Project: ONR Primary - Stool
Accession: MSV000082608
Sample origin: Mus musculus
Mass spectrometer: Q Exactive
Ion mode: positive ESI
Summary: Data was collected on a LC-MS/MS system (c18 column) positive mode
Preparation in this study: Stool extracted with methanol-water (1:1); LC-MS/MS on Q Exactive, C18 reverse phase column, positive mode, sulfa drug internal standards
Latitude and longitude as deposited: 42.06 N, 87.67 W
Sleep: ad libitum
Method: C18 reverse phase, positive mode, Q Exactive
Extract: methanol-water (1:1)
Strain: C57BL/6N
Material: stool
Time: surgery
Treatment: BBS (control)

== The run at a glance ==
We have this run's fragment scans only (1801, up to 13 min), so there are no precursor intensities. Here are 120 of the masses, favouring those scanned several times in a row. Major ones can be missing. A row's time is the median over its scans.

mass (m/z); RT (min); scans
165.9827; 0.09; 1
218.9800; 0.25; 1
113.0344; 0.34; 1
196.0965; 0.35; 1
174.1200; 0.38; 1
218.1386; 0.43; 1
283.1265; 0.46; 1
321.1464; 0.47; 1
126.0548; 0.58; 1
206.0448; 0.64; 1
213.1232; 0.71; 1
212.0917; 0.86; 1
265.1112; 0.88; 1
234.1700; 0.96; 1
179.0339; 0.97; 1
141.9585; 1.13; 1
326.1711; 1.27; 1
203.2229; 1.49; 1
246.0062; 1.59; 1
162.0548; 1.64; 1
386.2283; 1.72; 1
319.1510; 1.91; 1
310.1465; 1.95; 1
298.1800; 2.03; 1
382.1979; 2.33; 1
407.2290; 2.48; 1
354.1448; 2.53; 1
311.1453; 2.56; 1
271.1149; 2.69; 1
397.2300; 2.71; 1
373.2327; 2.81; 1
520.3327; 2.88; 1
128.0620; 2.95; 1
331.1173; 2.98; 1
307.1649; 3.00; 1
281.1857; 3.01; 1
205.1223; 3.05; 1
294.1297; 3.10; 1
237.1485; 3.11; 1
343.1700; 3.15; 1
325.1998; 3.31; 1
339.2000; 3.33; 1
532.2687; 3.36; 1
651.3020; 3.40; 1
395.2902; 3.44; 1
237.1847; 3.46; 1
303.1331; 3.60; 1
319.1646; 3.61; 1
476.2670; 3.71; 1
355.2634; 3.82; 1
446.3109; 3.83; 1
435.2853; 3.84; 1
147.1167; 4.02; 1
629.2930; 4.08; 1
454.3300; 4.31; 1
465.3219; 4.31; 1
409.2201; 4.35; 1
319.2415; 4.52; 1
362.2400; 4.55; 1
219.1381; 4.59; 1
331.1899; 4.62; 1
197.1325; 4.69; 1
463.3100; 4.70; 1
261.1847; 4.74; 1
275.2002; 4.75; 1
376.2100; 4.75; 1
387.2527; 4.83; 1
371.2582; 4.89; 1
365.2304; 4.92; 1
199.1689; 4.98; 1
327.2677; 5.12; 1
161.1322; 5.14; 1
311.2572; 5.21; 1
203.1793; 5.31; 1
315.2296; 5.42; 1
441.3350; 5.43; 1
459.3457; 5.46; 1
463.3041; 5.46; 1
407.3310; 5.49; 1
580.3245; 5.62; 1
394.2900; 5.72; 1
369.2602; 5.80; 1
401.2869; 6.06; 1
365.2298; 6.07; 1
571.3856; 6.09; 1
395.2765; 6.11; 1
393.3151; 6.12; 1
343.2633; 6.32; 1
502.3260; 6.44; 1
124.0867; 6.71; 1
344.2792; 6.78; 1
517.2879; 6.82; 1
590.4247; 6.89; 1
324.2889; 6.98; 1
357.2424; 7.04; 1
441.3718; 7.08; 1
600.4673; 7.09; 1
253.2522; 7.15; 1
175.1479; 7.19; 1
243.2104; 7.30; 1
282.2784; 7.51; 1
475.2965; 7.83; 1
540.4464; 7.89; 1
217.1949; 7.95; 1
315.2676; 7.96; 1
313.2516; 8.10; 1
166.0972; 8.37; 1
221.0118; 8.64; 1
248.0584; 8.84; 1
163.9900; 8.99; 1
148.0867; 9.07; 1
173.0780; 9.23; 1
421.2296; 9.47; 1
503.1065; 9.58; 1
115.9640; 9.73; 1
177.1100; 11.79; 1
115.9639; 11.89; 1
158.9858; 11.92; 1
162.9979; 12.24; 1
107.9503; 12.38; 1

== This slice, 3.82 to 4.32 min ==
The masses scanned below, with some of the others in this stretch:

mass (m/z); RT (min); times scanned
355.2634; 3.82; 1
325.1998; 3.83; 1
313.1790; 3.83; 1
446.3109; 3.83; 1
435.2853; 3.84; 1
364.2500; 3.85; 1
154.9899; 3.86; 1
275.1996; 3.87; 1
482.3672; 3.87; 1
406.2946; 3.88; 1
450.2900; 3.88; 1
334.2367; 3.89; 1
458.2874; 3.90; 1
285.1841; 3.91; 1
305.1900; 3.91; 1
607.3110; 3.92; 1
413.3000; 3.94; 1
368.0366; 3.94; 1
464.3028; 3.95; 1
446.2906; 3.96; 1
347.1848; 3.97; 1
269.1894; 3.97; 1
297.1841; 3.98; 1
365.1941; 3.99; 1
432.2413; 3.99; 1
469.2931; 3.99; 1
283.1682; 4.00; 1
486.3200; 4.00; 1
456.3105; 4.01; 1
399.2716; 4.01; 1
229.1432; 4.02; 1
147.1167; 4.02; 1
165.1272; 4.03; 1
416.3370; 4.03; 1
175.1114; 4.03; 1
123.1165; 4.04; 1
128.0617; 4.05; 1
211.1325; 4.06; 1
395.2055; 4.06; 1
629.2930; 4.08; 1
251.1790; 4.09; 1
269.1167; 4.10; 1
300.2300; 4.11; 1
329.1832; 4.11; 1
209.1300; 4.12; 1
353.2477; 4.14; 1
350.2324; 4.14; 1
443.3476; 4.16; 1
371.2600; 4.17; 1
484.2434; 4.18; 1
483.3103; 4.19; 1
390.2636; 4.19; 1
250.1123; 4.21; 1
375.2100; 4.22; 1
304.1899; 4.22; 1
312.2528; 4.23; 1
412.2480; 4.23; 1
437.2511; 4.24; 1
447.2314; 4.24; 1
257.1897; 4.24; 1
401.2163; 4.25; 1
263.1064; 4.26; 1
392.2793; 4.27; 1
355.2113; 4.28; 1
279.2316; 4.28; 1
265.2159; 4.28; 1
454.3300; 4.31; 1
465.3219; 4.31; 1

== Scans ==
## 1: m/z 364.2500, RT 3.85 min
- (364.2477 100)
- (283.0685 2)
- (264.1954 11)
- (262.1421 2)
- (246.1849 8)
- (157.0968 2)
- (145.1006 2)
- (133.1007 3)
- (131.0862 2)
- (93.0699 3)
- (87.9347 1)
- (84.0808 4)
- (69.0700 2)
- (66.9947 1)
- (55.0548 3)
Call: Fragments with one fitting formula: 157.0968 C7H13N2O2+, 145.1006 C11H13+, 133.1007 C10H13+, 93.0699 C7H9+, 84.0808 C5H10N+, 69.0700 C5H9+, 55.0548 C4H7+. Possible markers: 84.0808 (lysine or pipecolate immonium). Ranked ion formulas (unconfirmed): C18H38NO4S+ 0.20. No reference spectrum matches.

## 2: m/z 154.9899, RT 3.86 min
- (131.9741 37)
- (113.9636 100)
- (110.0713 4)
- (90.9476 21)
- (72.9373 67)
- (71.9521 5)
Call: Reads as inorganic or metal-containing ion. Estimated probability 0.80.

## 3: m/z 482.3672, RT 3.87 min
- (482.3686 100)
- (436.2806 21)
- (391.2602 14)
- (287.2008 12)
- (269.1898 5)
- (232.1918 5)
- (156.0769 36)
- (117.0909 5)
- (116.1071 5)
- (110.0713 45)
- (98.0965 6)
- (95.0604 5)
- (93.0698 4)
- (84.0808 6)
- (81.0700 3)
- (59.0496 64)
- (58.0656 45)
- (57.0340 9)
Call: Fragments with one fitting formula: 156.0769 C6H10N3O2+, 117.0909 C6H13O2+, 116.1071 C6H14NO+, 110.0713 C5H8N3+, 98.0965 C6H12N+, 95.0604 C5H7N2+, 93.0698 C7H9+, 84.0808 C5H10N+, 81.0700 C6H9+, 59.0496 C3H7O+, 58.0656 C3H8N+, 57.0340 C3H5O+. Possible markers: 110.0713 (histidine immonium). Formula: undetermined. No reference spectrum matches.

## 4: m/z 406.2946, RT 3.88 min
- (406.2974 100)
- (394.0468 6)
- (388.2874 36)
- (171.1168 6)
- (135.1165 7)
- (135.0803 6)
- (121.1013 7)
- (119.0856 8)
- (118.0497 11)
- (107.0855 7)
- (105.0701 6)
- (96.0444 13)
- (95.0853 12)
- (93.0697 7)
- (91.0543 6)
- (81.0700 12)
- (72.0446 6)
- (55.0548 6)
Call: Fragments with one fitting formula: 171.1168 C13H15+, 135.1165 C10H15+, 135.0803 C9H11O+, 121.1013 C9H13+, 119.0856 C9H11+, 118.0497 C4H8NO3+, 107.0855 C8H11+, 105.0701 C8H9+, 96.0444 C5H6NO+, 95.0853 C7H11+, 93.0697 C7H9+, 91.0543 C7H7+, 81.0700 C6H9+, 72.0446 C3H6NO+, 55.0548 C4H7+. Possible markers: 91.0543 (benzyl or tropylium). Formula: undetermined. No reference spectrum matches.

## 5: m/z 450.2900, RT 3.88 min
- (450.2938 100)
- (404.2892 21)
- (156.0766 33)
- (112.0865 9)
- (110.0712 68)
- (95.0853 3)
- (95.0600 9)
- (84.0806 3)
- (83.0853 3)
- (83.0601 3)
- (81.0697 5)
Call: Fragments with one fitting formula: 156.0766 C6H10N3O2+, 112.0865 C5H10N3+, 110.0712 C5H8N3+, 95.0600 C5H7N2+, 81.0697 C6H9+. Possible markers: 110.0712 (histidine immonium). Formula: undetermined. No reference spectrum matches.

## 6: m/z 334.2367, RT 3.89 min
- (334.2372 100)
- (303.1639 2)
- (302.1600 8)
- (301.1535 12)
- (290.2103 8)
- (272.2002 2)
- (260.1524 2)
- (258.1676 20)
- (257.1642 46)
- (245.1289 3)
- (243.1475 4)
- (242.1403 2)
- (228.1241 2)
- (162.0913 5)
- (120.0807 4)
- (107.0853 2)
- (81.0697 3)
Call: Tentative composition C20H32NO3+. A better scan would help confirm this.

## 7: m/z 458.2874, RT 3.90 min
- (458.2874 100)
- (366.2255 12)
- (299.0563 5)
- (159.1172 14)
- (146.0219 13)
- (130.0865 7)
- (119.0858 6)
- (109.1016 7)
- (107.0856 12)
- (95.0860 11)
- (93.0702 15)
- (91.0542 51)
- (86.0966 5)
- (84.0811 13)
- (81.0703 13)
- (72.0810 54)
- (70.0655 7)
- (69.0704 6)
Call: Tentative composition C27H40NO5+. Estimated probability 0.82.
Assigned peaks:
458.2874 C27H40NO5+ precursor
159.1172 C12H15+
130.0865 C6H12NO2+
119.0858 C9H11+
109.1016 C8H13+
107.0856 C8H11+
95.0860 C7H11+
93.0702 C7H9+
91.0542 C7H7+
86.0966 C5H12N+
84.0811 C5H10N+
81.0703 C6H9+
72.0810 C4H10N+
70.0655 C4H8N+
69.0704 C5H9+

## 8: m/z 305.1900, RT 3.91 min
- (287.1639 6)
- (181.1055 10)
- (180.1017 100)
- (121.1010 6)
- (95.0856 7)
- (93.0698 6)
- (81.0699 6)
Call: Fragments with one fitting formula: 121.1010 C9H13+, 95.0856 C7H11+, 93.0698 C7H9+, 81.0699 C6H9+. Formula: undetermined. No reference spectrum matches.

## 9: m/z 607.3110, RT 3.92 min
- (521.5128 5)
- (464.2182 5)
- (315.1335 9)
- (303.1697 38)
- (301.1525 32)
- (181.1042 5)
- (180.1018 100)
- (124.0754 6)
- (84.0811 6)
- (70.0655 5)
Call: Likely formula C33H42N4O7 ([M+H]+, ion C33H43N4O7+). Estimated probability 0.71.
Assigned peaks:
464.2182 C26H30N3O5+ loss of C7H13NO2
315.1335 C17H19N2O4+
303.1697 C17H23N2O3+
301.1525 C14H23NO6+•
180.1018 C10H14NO2+
124.0754 C7H10NO+
84.0811 C5H10N+
70.0655 C4H8N+

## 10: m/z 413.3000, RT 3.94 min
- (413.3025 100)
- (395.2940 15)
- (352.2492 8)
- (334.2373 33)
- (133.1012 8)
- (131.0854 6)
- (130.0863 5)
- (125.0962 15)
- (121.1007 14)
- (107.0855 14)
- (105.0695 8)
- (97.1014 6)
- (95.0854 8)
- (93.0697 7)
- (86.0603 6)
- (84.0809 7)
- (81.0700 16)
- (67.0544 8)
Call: Tentative composition C22H41N2O5+. A better scan would help confirm this. Estimated probability 0.79.
Assigned peaks:
413.3025 C22H41N2O5+ precursor
352.2492 C20H34NO4+ loss of C2H7NO
334.2373 C20H32NO3+
133.1012 C10H13+
131.0854 C10H11+
130.0863 C6H12NO2+
125.0962 C8H13O+
121.1007 C9H13+
107.0855 C8H11+
105.0695 C8H9+
97.1014 C7H13+
95.0854 C7H11+
93.0697 C7H9+
86.0603 C4H8NO+
84.0809 C5H10N+
81.0700 C6H9+
67.0544 C5H7+

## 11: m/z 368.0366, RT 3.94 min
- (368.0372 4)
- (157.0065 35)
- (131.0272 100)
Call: Likely 5'-hydroxymethyl-5'-desmethylmeloxicam, CN1C(C(=O)Nc2ncc(CO)s2)=C(O)c2ccccc2S1(=O)=O (C14H13N3O5S2, [M+H]+). Estimated probability 0.70. Likely class: Benzothiazines.
Possible structures for C14H13N3O5S2 [M+H]+ (probability):
5'-hydroxymethyl-5'-desmethylmeloxicam, CN1C(C(=O)Nc2ncc(CO)s2)=C(O)c2ccccc2S1(=O)=O 70%
Cc1cnc(N(O)C(=O)C2=C(O)c3ccccc3S(=O)(=O)N2C)s1 4%
other 26%
Assigned peaks:
368.0372 C14H14N3O5S2+ precursor
157.0065 C5H5N2O2S+ (piece *C(=O)Nc1ncc(CO)s1)
131.0272 C4H7N2OS+ (piece *Nc1ncc(CO)s1)

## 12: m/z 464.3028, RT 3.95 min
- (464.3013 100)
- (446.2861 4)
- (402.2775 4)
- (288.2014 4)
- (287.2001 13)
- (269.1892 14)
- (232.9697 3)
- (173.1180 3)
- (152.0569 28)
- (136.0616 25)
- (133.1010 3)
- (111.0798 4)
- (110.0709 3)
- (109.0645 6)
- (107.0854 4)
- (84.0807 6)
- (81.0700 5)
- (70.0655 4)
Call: Tentative composition C23H46NO6S+. Another ion of the same compound would help confirm this.

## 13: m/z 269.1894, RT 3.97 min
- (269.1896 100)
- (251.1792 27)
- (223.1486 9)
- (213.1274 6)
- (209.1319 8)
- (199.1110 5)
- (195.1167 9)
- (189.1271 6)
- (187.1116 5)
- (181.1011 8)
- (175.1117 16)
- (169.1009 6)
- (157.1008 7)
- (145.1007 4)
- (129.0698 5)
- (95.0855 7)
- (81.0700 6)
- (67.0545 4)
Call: Ion formula C19H25O+; adduct and structure open. Estimated probability 1.00.
Assigned peaks:
269.1896 C19H25O+ precursor
251.1792 C19H23+ loss of H2O
223.1486 C17H19+ loss of C2H6O
213.1274 C15H17O+ loss of C4H8
209.1319 C16H17+ loss of C3H8O
199.1110 C14H15O+ loss of C5H10
195.1167 C15H15+ loss of C4H10O
189.1271 C13H17O+ loss of C6H8
187.1116 C13H15O+ loss of C6H10
181.1011 C14H13+ loss of C5H12O
175.1117 C12H15O+ loss of C7H10
169.1009 C13H13+ loss of C6H12O
157.1008 C12H13+ loss of C7H12O
145.1007 C11H13+ loss of C8H12O
129.0698 C10H9+ loss of C9H16O
95.0855 C7H11+ loss of C12H14O
81.0700 C6H9+ loss of C13H16O
67.0545 C5H7+

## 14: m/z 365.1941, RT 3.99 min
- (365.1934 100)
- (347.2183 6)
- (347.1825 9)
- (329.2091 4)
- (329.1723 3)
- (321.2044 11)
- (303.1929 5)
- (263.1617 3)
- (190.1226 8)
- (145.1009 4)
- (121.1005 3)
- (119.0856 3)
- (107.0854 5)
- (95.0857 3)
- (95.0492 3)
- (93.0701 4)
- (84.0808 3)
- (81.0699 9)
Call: Mass differences fit 2 H2O to 329.1723, CO2 to 321.2044. Fragments with one fitting formula: 145.1009 C11H13+, 121.1005 C9H13+, 119.0856 C9H11+, 107.0854 C8H11+, 95.0857 C7H11+, 95.0492 C6H7O+, 93.0701 C7H9+, 84.0808 C5H10N+, 81.0699 C6H9+. Possible markers: 84.0808 (lysine or pipecolate immonium). Formula: undetermined. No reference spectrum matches.

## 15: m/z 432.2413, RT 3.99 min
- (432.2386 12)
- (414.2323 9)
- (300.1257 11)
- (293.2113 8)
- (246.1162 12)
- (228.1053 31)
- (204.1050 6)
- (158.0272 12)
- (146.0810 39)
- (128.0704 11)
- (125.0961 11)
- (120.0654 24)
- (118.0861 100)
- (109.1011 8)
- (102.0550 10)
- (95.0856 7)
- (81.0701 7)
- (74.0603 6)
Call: Ranked ion formulas (unconfirmed): C21H38NO6S+ 0.86. Top candidate: [M+H]+ of C21H37NO6S. Under C21H38NO6S+: assigned ions: 300.1257 C14H22NO4S+, 293.2113 C18H29O3+, 246.1162 C11H20NO3S+, 228.1053 C11H18NO2S+, 204.1050 C9H18NO2S+, 158.0272 C6H8NO2S+, 146.0810 C6H12NO3+, 128.0704 C6H10NO2+, 125.0961 C8H13O+, 120.0654 C4H10NO3+, 118.0861 C5H12NO2+, 109.1011 C8H13+, 102.0550 C4H8NO2+, 95.0856 C7H11+, 81.0701 C6H9+, 74.0603 C3H8NO+. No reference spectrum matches.

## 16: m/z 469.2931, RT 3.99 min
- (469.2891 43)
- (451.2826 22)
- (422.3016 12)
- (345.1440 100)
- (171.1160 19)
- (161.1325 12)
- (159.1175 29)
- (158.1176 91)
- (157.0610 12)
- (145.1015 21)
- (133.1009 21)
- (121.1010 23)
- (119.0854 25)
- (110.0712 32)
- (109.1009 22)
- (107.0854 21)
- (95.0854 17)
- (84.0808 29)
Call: Mass differences fit H2O to 451.2826. Fragments with one fitting formula: 171.1160 C13H15+, 161.1325 C12H17+, 158.1176 C8H16NO2+, 157.0610 C6H9N2O3+, 145.1015 C11H13+, 133.1009 C10H13+, 121.1010 C9H13+, 119.0854 C9H11+, 110.0712 C5H8N3+, 109.1009 C8H13+, 107.0854 C8H11+, 95.0854 C7H11+, 84.0808 C5H10N+. Possible markers: 110.0712 (histidine immonium), 84.0808 (lysine or pipecolate immonium). Formula: undetermined. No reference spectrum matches.

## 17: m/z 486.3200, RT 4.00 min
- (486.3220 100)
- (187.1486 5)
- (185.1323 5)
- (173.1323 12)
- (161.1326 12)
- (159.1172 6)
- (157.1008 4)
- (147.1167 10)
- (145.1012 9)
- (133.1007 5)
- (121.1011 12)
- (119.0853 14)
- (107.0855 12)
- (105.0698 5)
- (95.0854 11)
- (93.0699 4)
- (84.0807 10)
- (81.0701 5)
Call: Tentative composition C29H44NO5+. Estimated probability 0.80.
Assigned peaks:
486.3220 C29H44NO5+ precursor
187.1486 C14H19+
185.1323 C14H17+
173.1323 C13H17+
161.1326 C12H17+
159.1172 C12H15+
157.1008 C12H13+
147.1167 C11H15+
145.1012 C11H13+
133.1007 C10H13+
121.1011 C9H13+
119.0853 C9H11+
107.0855 C8H11+
105.0698 C8H9+
95.0854 C7H11+
93.0699 C7H9+
84.0807 C5H10N+
81.0701 C6H9+

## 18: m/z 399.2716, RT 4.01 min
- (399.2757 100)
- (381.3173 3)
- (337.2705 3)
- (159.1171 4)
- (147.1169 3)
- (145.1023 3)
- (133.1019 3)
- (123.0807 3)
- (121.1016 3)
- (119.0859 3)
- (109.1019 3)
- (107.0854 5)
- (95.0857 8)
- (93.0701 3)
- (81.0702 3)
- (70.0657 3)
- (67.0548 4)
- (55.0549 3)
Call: Fragments with one fitting formula: 159.1171 C12H15+, 147.1169 C11H15+, 123.0807 C8H11O+, 121.1016 C9H13+, 119.0859 C9H11+, 107.0854 C8H11+, 95.0857 C7H11+, 93.0701 C7H9+, 81.0702 C6H9+. Formula: undetermined. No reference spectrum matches.

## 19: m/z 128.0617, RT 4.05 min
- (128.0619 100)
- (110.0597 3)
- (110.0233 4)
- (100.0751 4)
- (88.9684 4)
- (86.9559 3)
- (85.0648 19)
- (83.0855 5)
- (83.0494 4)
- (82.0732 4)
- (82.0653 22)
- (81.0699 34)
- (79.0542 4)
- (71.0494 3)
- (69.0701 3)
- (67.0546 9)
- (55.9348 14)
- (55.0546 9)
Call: Reads as inorganic or metal-containing ion. A better scan would help confirm this. Estimated probability 0.78.

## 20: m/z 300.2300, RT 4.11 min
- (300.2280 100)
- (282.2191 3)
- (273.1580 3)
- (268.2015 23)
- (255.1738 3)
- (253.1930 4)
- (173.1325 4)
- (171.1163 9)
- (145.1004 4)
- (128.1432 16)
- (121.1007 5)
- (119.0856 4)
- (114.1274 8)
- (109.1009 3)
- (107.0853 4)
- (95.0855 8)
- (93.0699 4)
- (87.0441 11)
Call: Mass differences fit H2O to 282.2191. Fragments with one fitting formula: 171.1163 C13H15+, 145.1004 C11H13+, 128.1432 C8H18N+, 121.1007 C9H13+, 119.0856 C9H11+, 114.1274 C7H16N+, 109.1009 C8H13+, 107.0853 C8H11+, 95.0855 C7H11+, 93.0699 C7H9+, 87.0441 C4H7O2+. Formula: undetermined. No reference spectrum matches.

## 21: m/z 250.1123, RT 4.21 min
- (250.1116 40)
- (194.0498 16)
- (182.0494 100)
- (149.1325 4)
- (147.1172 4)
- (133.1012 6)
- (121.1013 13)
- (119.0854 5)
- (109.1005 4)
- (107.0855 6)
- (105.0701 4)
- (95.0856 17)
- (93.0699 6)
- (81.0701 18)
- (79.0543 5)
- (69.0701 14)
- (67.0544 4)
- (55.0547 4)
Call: Likely formula C11H15N5S ([M+H]+, ion C11H16N5S+). A better scan would help confirm this. Estimated probability 0.88.
Possible structures for C11H15N5S [M+H]+ (probability):
N-(3-methylbut-2-enyl)-2-methylsulfanyl-7H-purin-6-amine, CSc1nc(NCC=C(C)C)c2[nH]cnc2n1 42%
other 58%
Assigned peaks:
250.1116 C11H16N5S+ precursor
194.0498 C7H8N5S+ loss of C4H8
182.0494 C6H8N5S+ loss of C5H8
109.1005 C8H13+ loss of C3H3N5S
107.0855 C8H11+ loss of C3H5N5S
105.0701 C8H9+ loss of C3H7N5S
95.0856 C7H11+ loss of C4H5N5S
93.0699 C7H9+ loss of C4H7N5S
81.0701 C6H9+ loss of C5H7N5S
79.0543 C6H7+ loss of C5H9N5S
69.0701 C5H9+ loss of C6H7N5S
67.0544 C5H7+ loss of C6H9N5S
55.0547 C4H7+ loss of C7H9N5S

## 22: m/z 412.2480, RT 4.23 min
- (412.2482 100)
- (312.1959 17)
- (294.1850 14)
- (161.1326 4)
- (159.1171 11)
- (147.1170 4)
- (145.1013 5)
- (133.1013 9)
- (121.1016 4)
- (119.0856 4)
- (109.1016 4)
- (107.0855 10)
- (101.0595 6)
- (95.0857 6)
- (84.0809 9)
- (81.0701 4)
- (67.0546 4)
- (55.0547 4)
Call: Likely formula C25H33NO4 ([M+H]+, ion C25H34NO4+). Estimated probability 0.82.
Possible structures for C25H33NO4 [M+H]+ (probability):
C=C1CC23CCC4C5(C)C=[N+]([O-])C6C2C1C(OC(=O)C(C)=CC)C(O)C3C64CCC5 24%
C=C1CC23CC4C5C6(C)CC(O)CC57C(C2C(OC(=O)C(C)=CC)C1C(O)C37)N4C6 (in silico) 5%
other 71%
Assigned peaks:
412.2482 C25H34NO4+ precursor
312.1959 C20H26NO2+ loss of C5H8O2
294.1850 C20H24NO+ loss of C5H10O3
161.1326 C12H17+
159.1171 C12H15+
147.1170 C11H15+
145.1013 C11H13+
133.1013 C10H13+
121.1016 C9H13+
119.0856 C9H11+
109.1016 C8H13+
107.0855 C8H11+
101.0595 C5H9O2+
95.0857 C7H11+
84.0809 C5H10N+
81.0701 C6H9+
67.0546 C5H7+
55.0547 C4H7+

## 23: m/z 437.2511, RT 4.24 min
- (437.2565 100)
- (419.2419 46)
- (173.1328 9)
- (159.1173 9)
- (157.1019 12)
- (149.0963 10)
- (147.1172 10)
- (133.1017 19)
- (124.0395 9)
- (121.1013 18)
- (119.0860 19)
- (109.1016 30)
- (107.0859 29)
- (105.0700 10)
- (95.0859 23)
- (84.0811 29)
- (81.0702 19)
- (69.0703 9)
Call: Mass differences fit H2O to 419.2419. Fragments with one fitting formula: 173.1328 C13H17+, 159.1173 C12H15+, 149.0963 C10H13O+, 147.1172 C11H15+, 124.0395 C6H6NO2+, 121.1013 C9H13+, 119.0860 C9H11+, 109.1016 C8H13+, 107.0859 C8H11+, 105.0700 C8H9+, 95.0859 C7H11+, 84.0811 C5H10N+, 81.0702 C6H9+, 69.0703 C5H9+. Possible markers: 84.0811 (lysine or pipecolate immonium). Formula: undetermined. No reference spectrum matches.

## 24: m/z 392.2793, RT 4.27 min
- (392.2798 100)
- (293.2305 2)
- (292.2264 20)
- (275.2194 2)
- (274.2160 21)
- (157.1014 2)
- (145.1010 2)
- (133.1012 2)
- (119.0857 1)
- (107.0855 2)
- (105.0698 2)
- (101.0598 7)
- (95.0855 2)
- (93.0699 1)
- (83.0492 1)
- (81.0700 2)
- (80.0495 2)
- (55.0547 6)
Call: Tentative composition C23H38NO4+. Estimated probability 0.79.
Assigned peaks:
392.2798 C23H38NO4+ precursor
292.2264 C18H30NO2+ loss of C5H8O2
274.2160 C18H28NO+ loss of C5H10O3
157.1014 C12H13+
145.1010 C11H13+
133.1012 C10H13+
119.0857 C9H11+
107.0855 C8H11+
105.0698 C8H9+
101.0598 C5H9O2+
95.0855 C7H11+
93.0699 C7H9+
83.0492 C5H7O+
81.0700 C6H9+
80.0495 C5H6N+
55.0547 C4H7+

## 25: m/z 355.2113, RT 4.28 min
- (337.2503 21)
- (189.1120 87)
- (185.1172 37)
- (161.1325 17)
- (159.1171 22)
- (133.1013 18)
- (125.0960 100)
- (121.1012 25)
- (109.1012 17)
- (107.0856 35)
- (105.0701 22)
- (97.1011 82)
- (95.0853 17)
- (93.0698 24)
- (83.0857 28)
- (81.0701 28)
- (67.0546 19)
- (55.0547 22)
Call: Tentative composition C19H31O6+. Estimated probability 0.78.
Assigned peaks:
189.1120 C9H17O4+ loss of C10H14O2
185.1172 C10H17O3+ loss of C9H14O3
161.1325 C12H17+ loss of C7H14O6
159.1171 C12H15+ loss of C7H16O6
133.1013 C10H13+
125.0960 C8H13O+
121.1012 C9H13+
109.1012 C8H13+
107.0856 C8H11+
105.0701 C8H9+
97.1011 C7H13+
95.0853 C7H11+
93.0698 C7H9+
83.0857 C6H11+
81.0701 C6H9+
67.0546 C5H7+
55.0547 C4H7+

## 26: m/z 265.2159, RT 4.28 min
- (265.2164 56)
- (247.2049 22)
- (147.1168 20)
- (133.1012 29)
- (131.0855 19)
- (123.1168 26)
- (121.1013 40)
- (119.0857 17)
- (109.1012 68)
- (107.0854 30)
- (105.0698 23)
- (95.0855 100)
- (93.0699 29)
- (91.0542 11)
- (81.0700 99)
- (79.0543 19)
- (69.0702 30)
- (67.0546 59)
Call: Ion formula C17H29O2+; adduct and structure open. Estimated probability 1.00. Likely class: Fatty Acyls.
Assigned peaks:
265.2164 C17H29O2+ precursor
247.2049 C17H27O+ loss of H2O
147.1168 C11H15+ loss of C6H14O2
133.1012 C10H13+ loss of C7H16O2
131.0855 C10H11+
123.1168 C9H15+ loss of C8H14O2
121.1013 C9H13+ loss of C8H16O2
119.0857 C9H11+ loss of C8H18O2
109.1012 C8H13+ loss of C9H16O2
107.0854 C8H11+ loss of C9H18O2
105.0698 C8H9+ loss of C9H20O2
95.0855 C7H11+ loss of C10H18O2
93.0699 C7H9+ loss of C10H20O2
91.0542 C7H7+ loss of C10H22O2
81.0700 C6H9+ loss of C11H20O2
79.0543 C6H7+ loss of C11H22O2
69.0702 C5H9+ loss of C12H20O2
67.0546 C5H7+ loss of C12H22O2

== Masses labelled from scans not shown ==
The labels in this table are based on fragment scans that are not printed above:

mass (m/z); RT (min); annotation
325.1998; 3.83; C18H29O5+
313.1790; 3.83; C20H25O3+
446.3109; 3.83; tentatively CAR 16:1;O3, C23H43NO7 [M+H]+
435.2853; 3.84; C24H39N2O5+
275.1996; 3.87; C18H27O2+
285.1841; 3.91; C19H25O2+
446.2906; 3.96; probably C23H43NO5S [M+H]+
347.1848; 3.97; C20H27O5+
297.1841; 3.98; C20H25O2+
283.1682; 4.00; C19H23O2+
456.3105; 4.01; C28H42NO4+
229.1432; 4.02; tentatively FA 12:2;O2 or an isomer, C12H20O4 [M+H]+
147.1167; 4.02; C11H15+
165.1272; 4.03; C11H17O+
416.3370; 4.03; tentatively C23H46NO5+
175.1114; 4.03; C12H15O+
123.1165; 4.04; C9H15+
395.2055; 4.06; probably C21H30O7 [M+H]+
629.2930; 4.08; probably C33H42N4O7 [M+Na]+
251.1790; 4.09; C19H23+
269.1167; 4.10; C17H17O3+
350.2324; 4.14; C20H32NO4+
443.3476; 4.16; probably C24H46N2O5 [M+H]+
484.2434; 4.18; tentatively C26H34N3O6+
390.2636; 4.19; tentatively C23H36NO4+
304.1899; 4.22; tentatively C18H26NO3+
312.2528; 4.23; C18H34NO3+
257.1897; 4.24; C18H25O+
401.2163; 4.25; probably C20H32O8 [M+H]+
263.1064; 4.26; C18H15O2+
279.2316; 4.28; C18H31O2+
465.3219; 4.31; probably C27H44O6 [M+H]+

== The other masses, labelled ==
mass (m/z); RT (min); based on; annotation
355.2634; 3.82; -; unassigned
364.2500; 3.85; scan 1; unassigned
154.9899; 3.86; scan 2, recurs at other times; probably an inorganic or metal-containing ion (perhaps background, or a peak's tail)
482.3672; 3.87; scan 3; unassigned
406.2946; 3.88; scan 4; unassigned
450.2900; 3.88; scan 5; unassigned
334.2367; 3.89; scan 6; tentatively C20H32NO3+
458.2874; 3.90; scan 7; tentatively C27H40NO5+
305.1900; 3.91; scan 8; unassigned
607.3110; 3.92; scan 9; probably C33H42N4O7 [M+H]+
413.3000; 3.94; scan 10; tentatively C22H41N2O5+
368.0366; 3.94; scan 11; likely 5'-hydroxymethyl-5'-desmethylmeloxicam, C14H13N3O5S2 [M+H]+
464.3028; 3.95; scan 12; tentatively C23H46NO6S+
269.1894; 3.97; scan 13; C19H25O+
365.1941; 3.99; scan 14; unassigned
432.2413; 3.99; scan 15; unassigned
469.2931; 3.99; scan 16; unassigned
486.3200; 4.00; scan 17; tentatively C29H44NO5+
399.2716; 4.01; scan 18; unassigned
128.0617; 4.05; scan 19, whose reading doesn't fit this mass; unassigned
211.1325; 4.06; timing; probably [M+H-H2O]+ of the molecule that gives 229.1432 (tentatively FA 12:2;O2 or an isomer)
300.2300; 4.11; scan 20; unassigned
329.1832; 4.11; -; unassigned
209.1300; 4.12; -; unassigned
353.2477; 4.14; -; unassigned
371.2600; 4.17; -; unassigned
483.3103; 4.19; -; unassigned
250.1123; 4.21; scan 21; probably C11H15N5S [M+H]+
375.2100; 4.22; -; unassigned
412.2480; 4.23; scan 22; probably C25H33NO4 [M+H]+
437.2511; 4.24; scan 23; unassigned
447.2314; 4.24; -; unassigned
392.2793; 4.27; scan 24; tentatively C23H38NO4+
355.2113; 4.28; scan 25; tentatively C19H31O6+
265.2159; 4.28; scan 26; C17H29O2+
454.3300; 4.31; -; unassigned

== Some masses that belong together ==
- At 4.02 min, 2 masses probably come from one molecule, tentatively FA 12:2;O2 or an isomer (C12H20O4): 229.1432 [M+H]+ and 211.1325 [M+H-H2O]+.